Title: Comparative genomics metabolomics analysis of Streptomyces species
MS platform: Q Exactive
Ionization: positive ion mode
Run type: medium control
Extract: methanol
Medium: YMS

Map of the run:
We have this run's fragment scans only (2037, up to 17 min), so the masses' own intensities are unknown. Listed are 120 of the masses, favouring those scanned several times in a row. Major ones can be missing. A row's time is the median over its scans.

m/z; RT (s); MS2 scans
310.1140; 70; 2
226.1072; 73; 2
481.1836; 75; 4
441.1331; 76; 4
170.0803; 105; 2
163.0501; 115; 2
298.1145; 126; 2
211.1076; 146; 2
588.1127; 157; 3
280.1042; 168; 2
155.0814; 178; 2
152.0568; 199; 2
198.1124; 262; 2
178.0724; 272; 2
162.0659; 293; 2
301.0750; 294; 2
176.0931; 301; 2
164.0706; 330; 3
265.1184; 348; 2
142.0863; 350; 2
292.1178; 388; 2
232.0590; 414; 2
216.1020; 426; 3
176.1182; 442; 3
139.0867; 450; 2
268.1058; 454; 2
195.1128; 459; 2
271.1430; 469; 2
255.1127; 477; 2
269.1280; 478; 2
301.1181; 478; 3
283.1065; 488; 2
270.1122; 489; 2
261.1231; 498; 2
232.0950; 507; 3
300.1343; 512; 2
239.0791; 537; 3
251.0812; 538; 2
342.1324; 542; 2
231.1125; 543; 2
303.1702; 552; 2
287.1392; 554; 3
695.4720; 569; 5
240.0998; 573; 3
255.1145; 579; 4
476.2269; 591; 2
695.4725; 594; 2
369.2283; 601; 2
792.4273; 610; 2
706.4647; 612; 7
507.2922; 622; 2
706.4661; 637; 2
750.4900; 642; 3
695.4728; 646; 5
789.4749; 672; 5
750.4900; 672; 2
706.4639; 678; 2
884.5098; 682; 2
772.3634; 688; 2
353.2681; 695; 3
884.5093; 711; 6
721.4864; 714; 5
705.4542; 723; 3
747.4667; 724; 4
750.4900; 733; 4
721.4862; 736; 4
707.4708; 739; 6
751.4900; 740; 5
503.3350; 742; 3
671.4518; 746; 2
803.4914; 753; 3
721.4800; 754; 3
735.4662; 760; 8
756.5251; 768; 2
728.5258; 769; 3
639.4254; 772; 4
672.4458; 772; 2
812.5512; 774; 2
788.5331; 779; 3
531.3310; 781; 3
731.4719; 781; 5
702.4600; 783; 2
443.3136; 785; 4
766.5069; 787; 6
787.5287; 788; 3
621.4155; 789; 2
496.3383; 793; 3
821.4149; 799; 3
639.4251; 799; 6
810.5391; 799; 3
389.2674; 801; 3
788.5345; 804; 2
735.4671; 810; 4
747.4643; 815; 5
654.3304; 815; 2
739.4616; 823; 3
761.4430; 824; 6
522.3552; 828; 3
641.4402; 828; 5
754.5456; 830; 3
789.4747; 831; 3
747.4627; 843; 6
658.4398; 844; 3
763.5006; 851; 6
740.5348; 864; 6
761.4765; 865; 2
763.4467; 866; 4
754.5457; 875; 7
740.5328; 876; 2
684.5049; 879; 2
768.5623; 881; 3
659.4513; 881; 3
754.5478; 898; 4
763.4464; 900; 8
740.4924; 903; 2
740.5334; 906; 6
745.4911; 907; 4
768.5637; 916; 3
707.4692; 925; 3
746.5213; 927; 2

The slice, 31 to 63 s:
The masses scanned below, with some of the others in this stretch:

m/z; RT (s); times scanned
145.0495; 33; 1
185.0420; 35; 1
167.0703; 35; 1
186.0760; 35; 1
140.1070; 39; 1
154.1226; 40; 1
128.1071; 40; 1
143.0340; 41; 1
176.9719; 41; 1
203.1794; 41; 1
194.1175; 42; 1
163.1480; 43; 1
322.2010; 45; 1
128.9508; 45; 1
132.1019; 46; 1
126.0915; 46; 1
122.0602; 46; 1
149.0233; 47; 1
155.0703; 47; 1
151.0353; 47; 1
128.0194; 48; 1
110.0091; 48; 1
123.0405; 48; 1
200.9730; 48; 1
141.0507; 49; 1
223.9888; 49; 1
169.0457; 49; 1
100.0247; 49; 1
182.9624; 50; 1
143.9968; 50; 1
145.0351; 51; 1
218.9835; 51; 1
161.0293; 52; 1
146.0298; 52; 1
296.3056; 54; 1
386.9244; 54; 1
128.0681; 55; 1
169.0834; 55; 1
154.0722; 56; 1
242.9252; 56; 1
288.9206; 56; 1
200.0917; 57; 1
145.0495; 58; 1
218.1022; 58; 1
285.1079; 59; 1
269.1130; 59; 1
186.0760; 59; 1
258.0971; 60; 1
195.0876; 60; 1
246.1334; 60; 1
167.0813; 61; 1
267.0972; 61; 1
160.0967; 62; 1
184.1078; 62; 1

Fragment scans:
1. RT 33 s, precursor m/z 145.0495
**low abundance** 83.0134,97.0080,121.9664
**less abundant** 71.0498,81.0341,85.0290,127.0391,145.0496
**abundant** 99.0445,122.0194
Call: The ion is C6H9O4+. (p = 1.00).
Assigned peaks: m/z 71.0498 C4H7O+; m/z 81.0341 C5H5O+; m/z 83.0134 C4H3O2+; m/z 85.0290 C4H5O2+; m/z 99.0445 C5H7O2+; m/z 127.0391 C6H7O3+; m/z 145.0496 C6H9O4+ precursor

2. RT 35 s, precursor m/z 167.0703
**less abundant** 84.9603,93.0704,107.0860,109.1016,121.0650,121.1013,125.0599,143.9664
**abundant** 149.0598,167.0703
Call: The ion is C9H11O3+. (p = 1.00).
Assigned peaks: m/z 93.0704 C7H9+; m/z 121.0650 C8H9O+; m/z 125.0599 C7H9O2+; m/z 149.0598 C9H9O2+; m/z 167.0703 C9H11O3+ precursor

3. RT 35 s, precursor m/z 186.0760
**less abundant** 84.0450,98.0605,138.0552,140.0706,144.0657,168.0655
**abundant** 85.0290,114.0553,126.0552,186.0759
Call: The ion is C8H12NO4+. (p = 1.00).
Assigned peaks: m/z 84.0450 C4H6NO+; m/z 85.0290 C4H5O2+; m/z 98.0605 C5H8NO+; m/z 114.0553 C5H8NO2+; m/z 126.0552 C6H8NO2+; m/z 138.0552 C7H8NO2+; m/z 140.0706 C7H10NO2+; m/z 144.0657 C6H10NO3+; m/z 168.0655 C8H10NO3+; m/z 186.0759 C8H12NO4+ precursor

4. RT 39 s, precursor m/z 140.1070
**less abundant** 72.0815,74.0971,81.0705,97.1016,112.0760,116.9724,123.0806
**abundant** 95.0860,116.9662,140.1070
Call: The ion is C8H14NO+. (p = 0.98).
Assigned peaks: m/z 72.0815 C4H10N+; m/z 74.0971 C4H12N+; m/z 81.0705 C6H9+; m/z 95.0860 C7H11+; m/z 97.1016 C7H13+; m/z 112.0760 C6H10NO+; m/z 123.0806 C8H11O+; m/z 140.1070 C8H14NO+ precursor

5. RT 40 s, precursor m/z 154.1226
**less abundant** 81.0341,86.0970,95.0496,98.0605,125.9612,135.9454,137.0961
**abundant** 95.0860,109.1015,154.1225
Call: The ion is C9H16NO+. (p = 0.99).
Assigned peaks: m/z 81.0341 C5H5O+; m/z 86.0970 C5H12N+; m/z 95.0496 C6H7O+; m/z 95.0860 C7H11+; m/z 98.0605 C5H8NO+; m/z 109.1015 C8H13+; m/z 137.0961 C9H13O+; m/z 154.1225 C9H16NO+ precursor

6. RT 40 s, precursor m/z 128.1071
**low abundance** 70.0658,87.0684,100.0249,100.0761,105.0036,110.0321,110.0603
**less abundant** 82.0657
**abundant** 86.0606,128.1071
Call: The ion is C7H14NO+. (p = 0.95).
Assigned peaks: m/z 70.0658 C4H8N+; m/z 82.0657 C5H8N+; m/z 86.0606 C4H8NO+; m/z 100.0761 C5H10NO+; m/z 128.1071 C7H14NO+ precursor

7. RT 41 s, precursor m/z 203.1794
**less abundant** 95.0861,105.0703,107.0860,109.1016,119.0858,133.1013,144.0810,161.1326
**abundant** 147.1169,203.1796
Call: The ion is C15H23+. (p = 1.00).
Assigned peaks: m/z 95.0861 C7H11+; m/z 105.0703 C8H9+; m/z 107.0860 C8H11+; m/z 109.1016 C8H13+; m/z 119.0858 C9H11+; m/z 133.1013 C10H13+; m/z 147.1169 C11H15+; m/z 161.1326 C12H17+; m/z 203.1796 C15H23+ precursor

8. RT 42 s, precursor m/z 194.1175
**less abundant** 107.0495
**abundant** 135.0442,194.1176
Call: The ion is C11H16NO2+. (p = 1.00).
Assigned peaks: m/z 107.0495 C7H7O+; m/z 135.0442 C8H7O2+; m/z 194.1176 C11H16NO2+ precursor

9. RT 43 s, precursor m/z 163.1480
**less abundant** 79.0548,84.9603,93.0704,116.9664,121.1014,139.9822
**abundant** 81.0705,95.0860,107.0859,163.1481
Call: The ion is C12H19+. (p = 0.99).
Assigned peaks: m/z 79.0548 C6H7+; m/z 81.0705 C6H9+; m/z 93.0704 C7H9+; m/z 95.0860 C7H11+; m/z 107.0859 C8H11+; m/z 121.1014 C9H13+; m/z 163.1481 C12H19+ precursor

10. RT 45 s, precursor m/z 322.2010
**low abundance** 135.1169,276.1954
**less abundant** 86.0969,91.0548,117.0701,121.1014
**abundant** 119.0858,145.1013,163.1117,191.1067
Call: Neutral formula C18H27NO4 ([M+H]+); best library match CFA-L-isoleucine, SMILES CCC1C=C(C(=O)NC(C(=O)O)C(C)CC)C2CCC(=O)C2C1. Ambiguous: CCC1CC2C(=O)CCC2C(C(=O)N=C(C(=O)O)C(C)CC)C1 fits too. Compound class: Carboxylic acids and derivatives.
Assigned peaks: m/z 86.0969 C5H12N+; m/z 91.0548 C7H7+; m/z 117.0701 C9H9+; m/z 119.0858 C9H11+; m/z 121.1014 C9H13+; m/z 135.1169 C10H15+; m/z 145.1013 C11H13+; m/z 163.1117 C11H15O+; m/z 191.1067 C12H15O2+; m/z 276.1954 C17H26NO2+

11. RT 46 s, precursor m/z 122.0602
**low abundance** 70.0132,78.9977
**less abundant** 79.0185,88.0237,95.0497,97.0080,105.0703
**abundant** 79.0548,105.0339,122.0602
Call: The ion is C7H8NO+. (p = 1.00). Class: Benzene and substituted derivatives.
Assigned peaks: m/z 79.0185 C5H3O+; m/z 79.0548 C6H7+; m/z 95.0497 C6H7O+; m/z 105.0339 C7H5O+; m/z 122.0602 C7H8NO+ precursor

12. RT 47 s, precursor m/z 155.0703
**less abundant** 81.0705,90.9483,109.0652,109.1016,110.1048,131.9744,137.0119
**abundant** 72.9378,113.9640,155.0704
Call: Losses from the precursor: CH2O2 to 109.0652, C2H2O3 to 81.0705. By mass alone: 109.0652 C7H9O+, 81.0705 C6H9+. No formula scored well. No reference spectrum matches.

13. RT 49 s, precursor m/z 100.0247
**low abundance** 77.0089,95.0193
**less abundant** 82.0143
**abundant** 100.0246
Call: Likely magnesium adduct ion: MgC2H6NO2+. (p = 0.55)

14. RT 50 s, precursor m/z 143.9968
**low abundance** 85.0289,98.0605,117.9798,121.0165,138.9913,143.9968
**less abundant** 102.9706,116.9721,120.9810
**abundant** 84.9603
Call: Reads as inorganic or metal-containing ion. (p = 0.80)

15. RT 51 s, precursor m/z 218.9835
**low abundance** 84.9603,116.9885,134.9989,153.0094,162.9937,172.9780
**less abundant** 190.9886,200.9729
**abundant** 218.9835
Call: Likely calcium adduct ion: CaC8H5NO4+. A better scan would help confirm this. (p = 0.85)

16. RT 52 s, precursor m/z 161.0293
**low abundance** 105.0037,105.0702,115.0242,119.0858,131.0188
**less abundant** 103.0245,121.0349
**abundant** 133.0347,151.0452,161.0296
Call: Likely magnesium adduct ion: MgC4H9O5+. A better scan would help confirm this. (p = 0.92)

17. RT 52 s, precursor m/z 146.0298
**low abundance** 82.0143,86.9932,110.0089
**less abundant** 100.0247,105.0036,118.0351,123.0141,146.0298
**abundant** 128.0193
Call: Likely magnesium adduct ion: MgC3H8NO4+. (p = 0.95)

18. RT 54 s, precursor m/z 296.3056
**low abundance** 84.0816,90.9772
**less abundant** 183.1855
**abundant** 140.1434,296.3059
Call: The ion is C18H38N3+. (p = 1.00).
Assigned peaks: m/z 140.1434 C9H18N+; m/z 183.1855 C11H23N2+; m/z 296.3059 C18H38N3+ precursor

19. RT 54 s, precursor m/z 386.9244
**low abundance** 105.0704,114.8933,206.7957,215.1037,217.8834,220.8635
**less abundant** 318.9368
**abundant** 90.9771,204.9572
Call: Reads as inorganic or metal-containing ion. (p = 0.80)

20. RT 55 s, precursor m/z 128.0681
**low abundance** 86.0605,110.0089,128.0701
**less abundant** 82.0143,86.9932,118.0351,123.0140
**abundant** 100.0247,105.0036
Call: Likely magnesium adduct ion: MgC5H12O2+. (p = 0.67)

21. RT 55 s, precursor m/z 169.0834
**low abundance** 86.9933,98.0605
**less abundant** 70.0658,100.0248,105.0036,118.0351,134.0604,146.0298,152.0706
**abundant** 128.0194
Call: Tentative composition C5H9N6O+. Another ion of the same compound would help confirm this. Much of the strong signal is not assigned to this ion.

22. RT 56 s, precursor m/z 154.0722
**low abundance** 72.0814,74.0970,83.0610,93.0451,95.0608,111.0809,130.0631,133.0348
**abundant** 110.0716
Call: Ion C5H8N5O+, likely [M+H]+ of C5H7N5O; structure open.

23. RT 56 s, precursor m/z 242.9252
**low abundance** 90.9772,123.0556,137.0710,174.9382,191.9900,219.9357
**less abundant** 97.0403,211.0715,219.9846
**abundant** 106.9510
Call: No formula scored well. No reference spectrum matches.

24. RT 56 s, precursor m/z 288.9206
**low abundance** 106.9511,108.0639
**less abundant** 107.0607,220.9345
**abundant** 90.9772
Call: Reads as inorganic or metal-containing ion. (p = 0.80)

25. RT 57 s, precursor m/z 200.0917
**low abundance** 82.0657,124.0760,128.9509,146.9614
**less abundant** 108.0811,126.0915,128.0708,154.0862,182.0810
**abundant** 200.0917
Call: The ion is C9H14NO4+. (p = 0.95).
Assigned peaks: m/z 82.0657 C5H8N+; m/z 108.0811 C7H10N+; m/z 124.0760 C7H10NO+; m/z 126.0915 C7H12NO+; m/z 128.0708 C6H10NO2+; m/z 154.0862 C8H12NO2+; m/z 182.0810 C9H12NO3+; m/z 200.0917 C9H14NO4+ precursor

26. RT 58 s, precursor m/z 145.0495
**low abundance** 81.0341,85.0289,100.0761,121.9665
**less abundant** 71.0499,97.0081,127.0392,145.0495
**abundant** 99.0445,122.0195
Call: The ion is C6H9O4+. Much of the strong signal is not assigned to this ion.

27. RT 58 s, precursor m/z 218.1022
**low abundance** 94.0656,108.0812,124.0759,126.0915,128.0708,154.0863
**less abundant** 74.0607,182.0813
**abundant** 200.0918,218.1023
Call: Ion C9H16NO5+, likely [M+H]+ of C9H15NO5; structure open. (p = 0.76).
Assigned peaks: m/z 74.0607 C3H8NO+; m/z 94.0656 C6H8N+; m/z 108.0812 C7H10N+; m/z 124.0759 C7H10NO+; m/z 126.0915 C7H12NO+; m/z 128.0708 C6H10NO2+; m/z 154.0863 C8H12NO2+; m/z 182.0813 C9H12NO3+; m/z 200.0918 C9H14NO4+; m/z 218.1023 C9H16NO5+ precursor

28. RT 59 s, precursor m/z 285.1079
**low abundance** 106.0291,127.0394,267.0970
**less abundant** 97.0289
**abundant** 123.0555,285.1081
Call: Ion C12H17N2O6+, likely [M]+ of C12H17N2O6; structure open. (p = 0.77). Class: Organooxygen compounds.
Possible structures for C12H17N2O6 [M]+ (probability): NC(=O)c1ccc[n+](C2OC(CO)C(O)C(O)C2O)c1 (in silico), p=0.13; NC(=O)c1ccc[n+](CC2OC(O)C(O)C(O)C2O)c1 (in silico), p=0.06; none of these, p=0.81
Assigned peaks: m/z 97.0289 C5H5O2+; m/z 106.0291 C6H4NO+; m/z 123.0555 C6H7N2O+; m/z 285.1081 C12H17N2O6+ precursor

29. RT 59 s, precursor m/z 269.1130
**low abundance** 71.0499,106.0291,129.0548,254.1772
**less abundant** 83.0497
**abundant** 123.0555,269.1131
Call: Ion C12H17N2O5+, likely [M]+ of C12H17N2O5; structure open. (p = 0.85).
Possible structures for C12H17N2O5 [M]+ (probability): NC(=O)c1ccc[n+](C2COC(CO)C(O)C2O)c1, p=0.23; NC(=O)c1ccc[n+](CC2OC(CO)C(O)C2O)c1 (in silico), p=0.06; none of these, p=0.71
Assigned peaks: m/z 83.0497 C5H7O+; m/z 106.0291 C6H4NO+; m/z 123.0555 C6H7N2O+; m/z 269.1131 C12H17N2O5+ precursor

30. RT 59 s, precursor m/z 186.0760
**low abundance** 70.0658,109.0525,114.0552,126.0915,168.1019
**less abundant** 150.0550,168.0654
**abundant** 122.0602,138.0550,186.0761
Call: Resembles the [M+H]+ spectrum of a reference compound (OCC(O)CNc1ccc(O)cc1, m/z 184.0968); the precursor differs by +O -CH2. That gives C8H11NO4 ([M+H]+). Treat the relationship as a lead only.
Assigned peaks: m/z 122.0602 C7H8NO+; m/z 138.0550 C7H8NO2+; m/z 150.0550 C8H8NO2+; m/z 168.0654 C8H10NO3+; m/z 186.0761 C8H12NO4+ precursor

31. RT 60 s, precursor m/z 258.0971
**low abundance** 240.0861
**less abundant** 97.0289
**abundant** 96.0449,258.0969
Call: Tentative composition C11H16NO6+. (p = 0.67).
Assigned peaks: m/z 96.0449 C5H6NO+; m/z 97.0289 C5H5O2+; m/z 240.0861 C11H14NO5+; m/z 258.0969 C11H16NO6+ precursor

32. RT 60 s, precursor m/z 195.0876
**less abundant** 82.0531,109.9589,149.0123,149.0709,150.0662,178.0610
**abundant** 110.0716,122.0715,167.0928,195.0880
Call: Ion C8H11N4O2+, likely [M+H]+ of C8H10N4O2; structure open. (p = 0.80).
Possible structures for C8H10N4O2 [M+H]+ (probability): Cyclo(-Gly-His), O=C1CNC(=O)C(Cc2cnc[nH]2)N1, p=0.10; none of these, p=0.90
Assigned peaks: m/z 110.0716 C5H8N3+; m/z 122.0715 C6H8N3+; m/z 150.0662 C7H8N3O+; m/z 167.0928 C7H11N4O+; m/z 178.0610 C8H8N3O2+; m/z 195.0880 C8H11N4O2+ precursor

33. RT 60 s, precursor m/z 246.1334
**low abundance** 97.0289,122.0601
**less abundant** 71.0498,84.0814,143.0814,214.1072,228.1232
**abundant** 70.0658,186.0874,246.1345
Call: Ion C11H20NO5+, likely [M+H]+ of C11H19NO5; structure open. (p = 0.84).
Assigned peaks: m/z 70.0658 C4H8N+; m/z 71.0498 C4H7O+; m/z 84.0814 C5H10N+; m/z 97.0289 C5H5O2+; m/z 122.0601 C7H8NO+; m/z 214.1072 C10H16NO4+; m/z 228.1232 C11H18NO4+; m/z 246.1345 C11H20NO5+ precursor

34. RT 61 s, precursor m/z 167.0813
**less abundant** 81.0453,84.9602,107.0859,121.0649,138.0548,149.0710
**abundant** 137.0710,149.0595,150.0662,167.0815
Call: Tentative composition C8H11N2O2+.

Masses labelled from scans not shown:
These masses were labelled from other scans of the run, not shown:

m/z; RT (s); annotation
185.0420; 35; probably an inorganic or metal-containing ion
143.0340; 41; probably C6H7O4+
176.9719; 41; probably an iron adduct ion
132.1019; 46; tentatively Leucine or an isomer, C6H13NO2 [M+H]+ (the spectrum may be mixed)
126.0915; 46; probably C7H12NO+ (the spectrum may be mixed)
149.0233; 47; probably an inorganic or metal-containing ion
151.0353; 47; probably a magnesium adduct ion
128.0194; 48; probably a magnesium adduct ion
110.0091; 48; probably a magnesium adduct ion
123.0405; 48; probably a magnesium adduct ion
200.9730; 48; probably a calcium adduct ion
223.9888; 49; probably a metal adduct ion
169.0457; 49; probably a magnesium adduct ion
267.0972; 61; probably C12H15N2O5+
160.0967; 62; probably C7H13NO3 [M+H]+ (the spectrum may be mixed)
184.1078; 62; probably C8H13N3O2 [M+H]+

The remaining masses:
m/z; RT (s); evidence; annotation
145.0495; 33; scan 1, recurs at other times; C6H9O4+ (perhaps background, or a peak's tail)
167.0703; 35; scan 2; C9H11O3+
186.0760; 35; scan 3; C8H12NO4+
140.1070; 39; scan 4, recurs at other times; C8H14NO+ (perhaps background, or a peak's tail)
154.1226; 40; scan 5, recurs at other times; C9H16NO+ (perhaps background, or a peak's tail)
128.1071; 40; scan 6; C7H14NO+
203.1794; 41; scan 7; C15H23+
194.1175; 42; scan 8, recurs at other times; C11H16NO2+ (perhaps background, or a peak's tail)
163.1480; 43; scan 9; C12H19+
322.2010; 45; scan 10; putatively CFA-L-isoleucine or an isomer, C18H27NO4 [M+H]+
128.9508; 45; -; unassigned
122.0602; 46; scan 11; C7H8NO+
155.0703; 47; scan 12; unassigned
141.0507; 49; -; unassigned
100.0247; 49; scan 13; probably a magnesium adduct ion
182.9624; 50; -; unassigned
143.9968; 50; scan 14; probably an inorganic or metal-containing ion
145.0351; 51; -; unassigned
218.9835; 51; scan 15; probably a calcium adduct ion
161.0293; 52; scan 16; probably a magnesium adduct ion
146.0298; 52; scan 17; probably a magnesium adduct ion
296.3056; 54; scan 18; C18H38N3+
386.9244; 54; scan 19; probably an inorganic or metal-containing ion
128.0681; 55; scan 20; probably a magnesium adduct ion
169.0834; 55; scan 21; tentatively C5H9N6O+ (the spectrum may be mixed)
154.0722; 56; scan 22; probably C5H7N5O [M+H]+
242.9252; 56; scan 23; unassigned
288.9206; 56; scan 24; probably an inorganic or metal-containing ion
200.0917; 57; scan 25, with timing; probably [M+H-H2O]+ of the molecule that gives 218.1022 (C9H15NO5)
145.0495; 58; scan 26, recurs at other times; probably C6H9O4+ (the spectrum may be mixed) (perhaps background, or a peak's tail)
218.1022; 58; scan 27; probably C9H15NO5 [M+H]+
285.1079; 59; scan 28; probably C12H17N2O6 [M]+
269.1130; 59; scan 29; probably C12H17N2O5 [M]+
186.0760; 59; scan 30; probably C8H11NO4 [M+H]+
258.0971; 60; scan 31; tentatively C11H16NO6+
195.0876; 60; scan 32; probably C8H10N4O2 [M+H]+
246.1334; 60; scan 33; probably C11H19NO5 [M+H]+
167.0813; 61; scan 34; tentatively C8H11N2O2+

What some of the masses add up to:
- At 58 s, 2 masses probably come from one molecule, C9H15NO5: 218.1022 [M+H]+ and 200.0917 [M+H-H2O]+.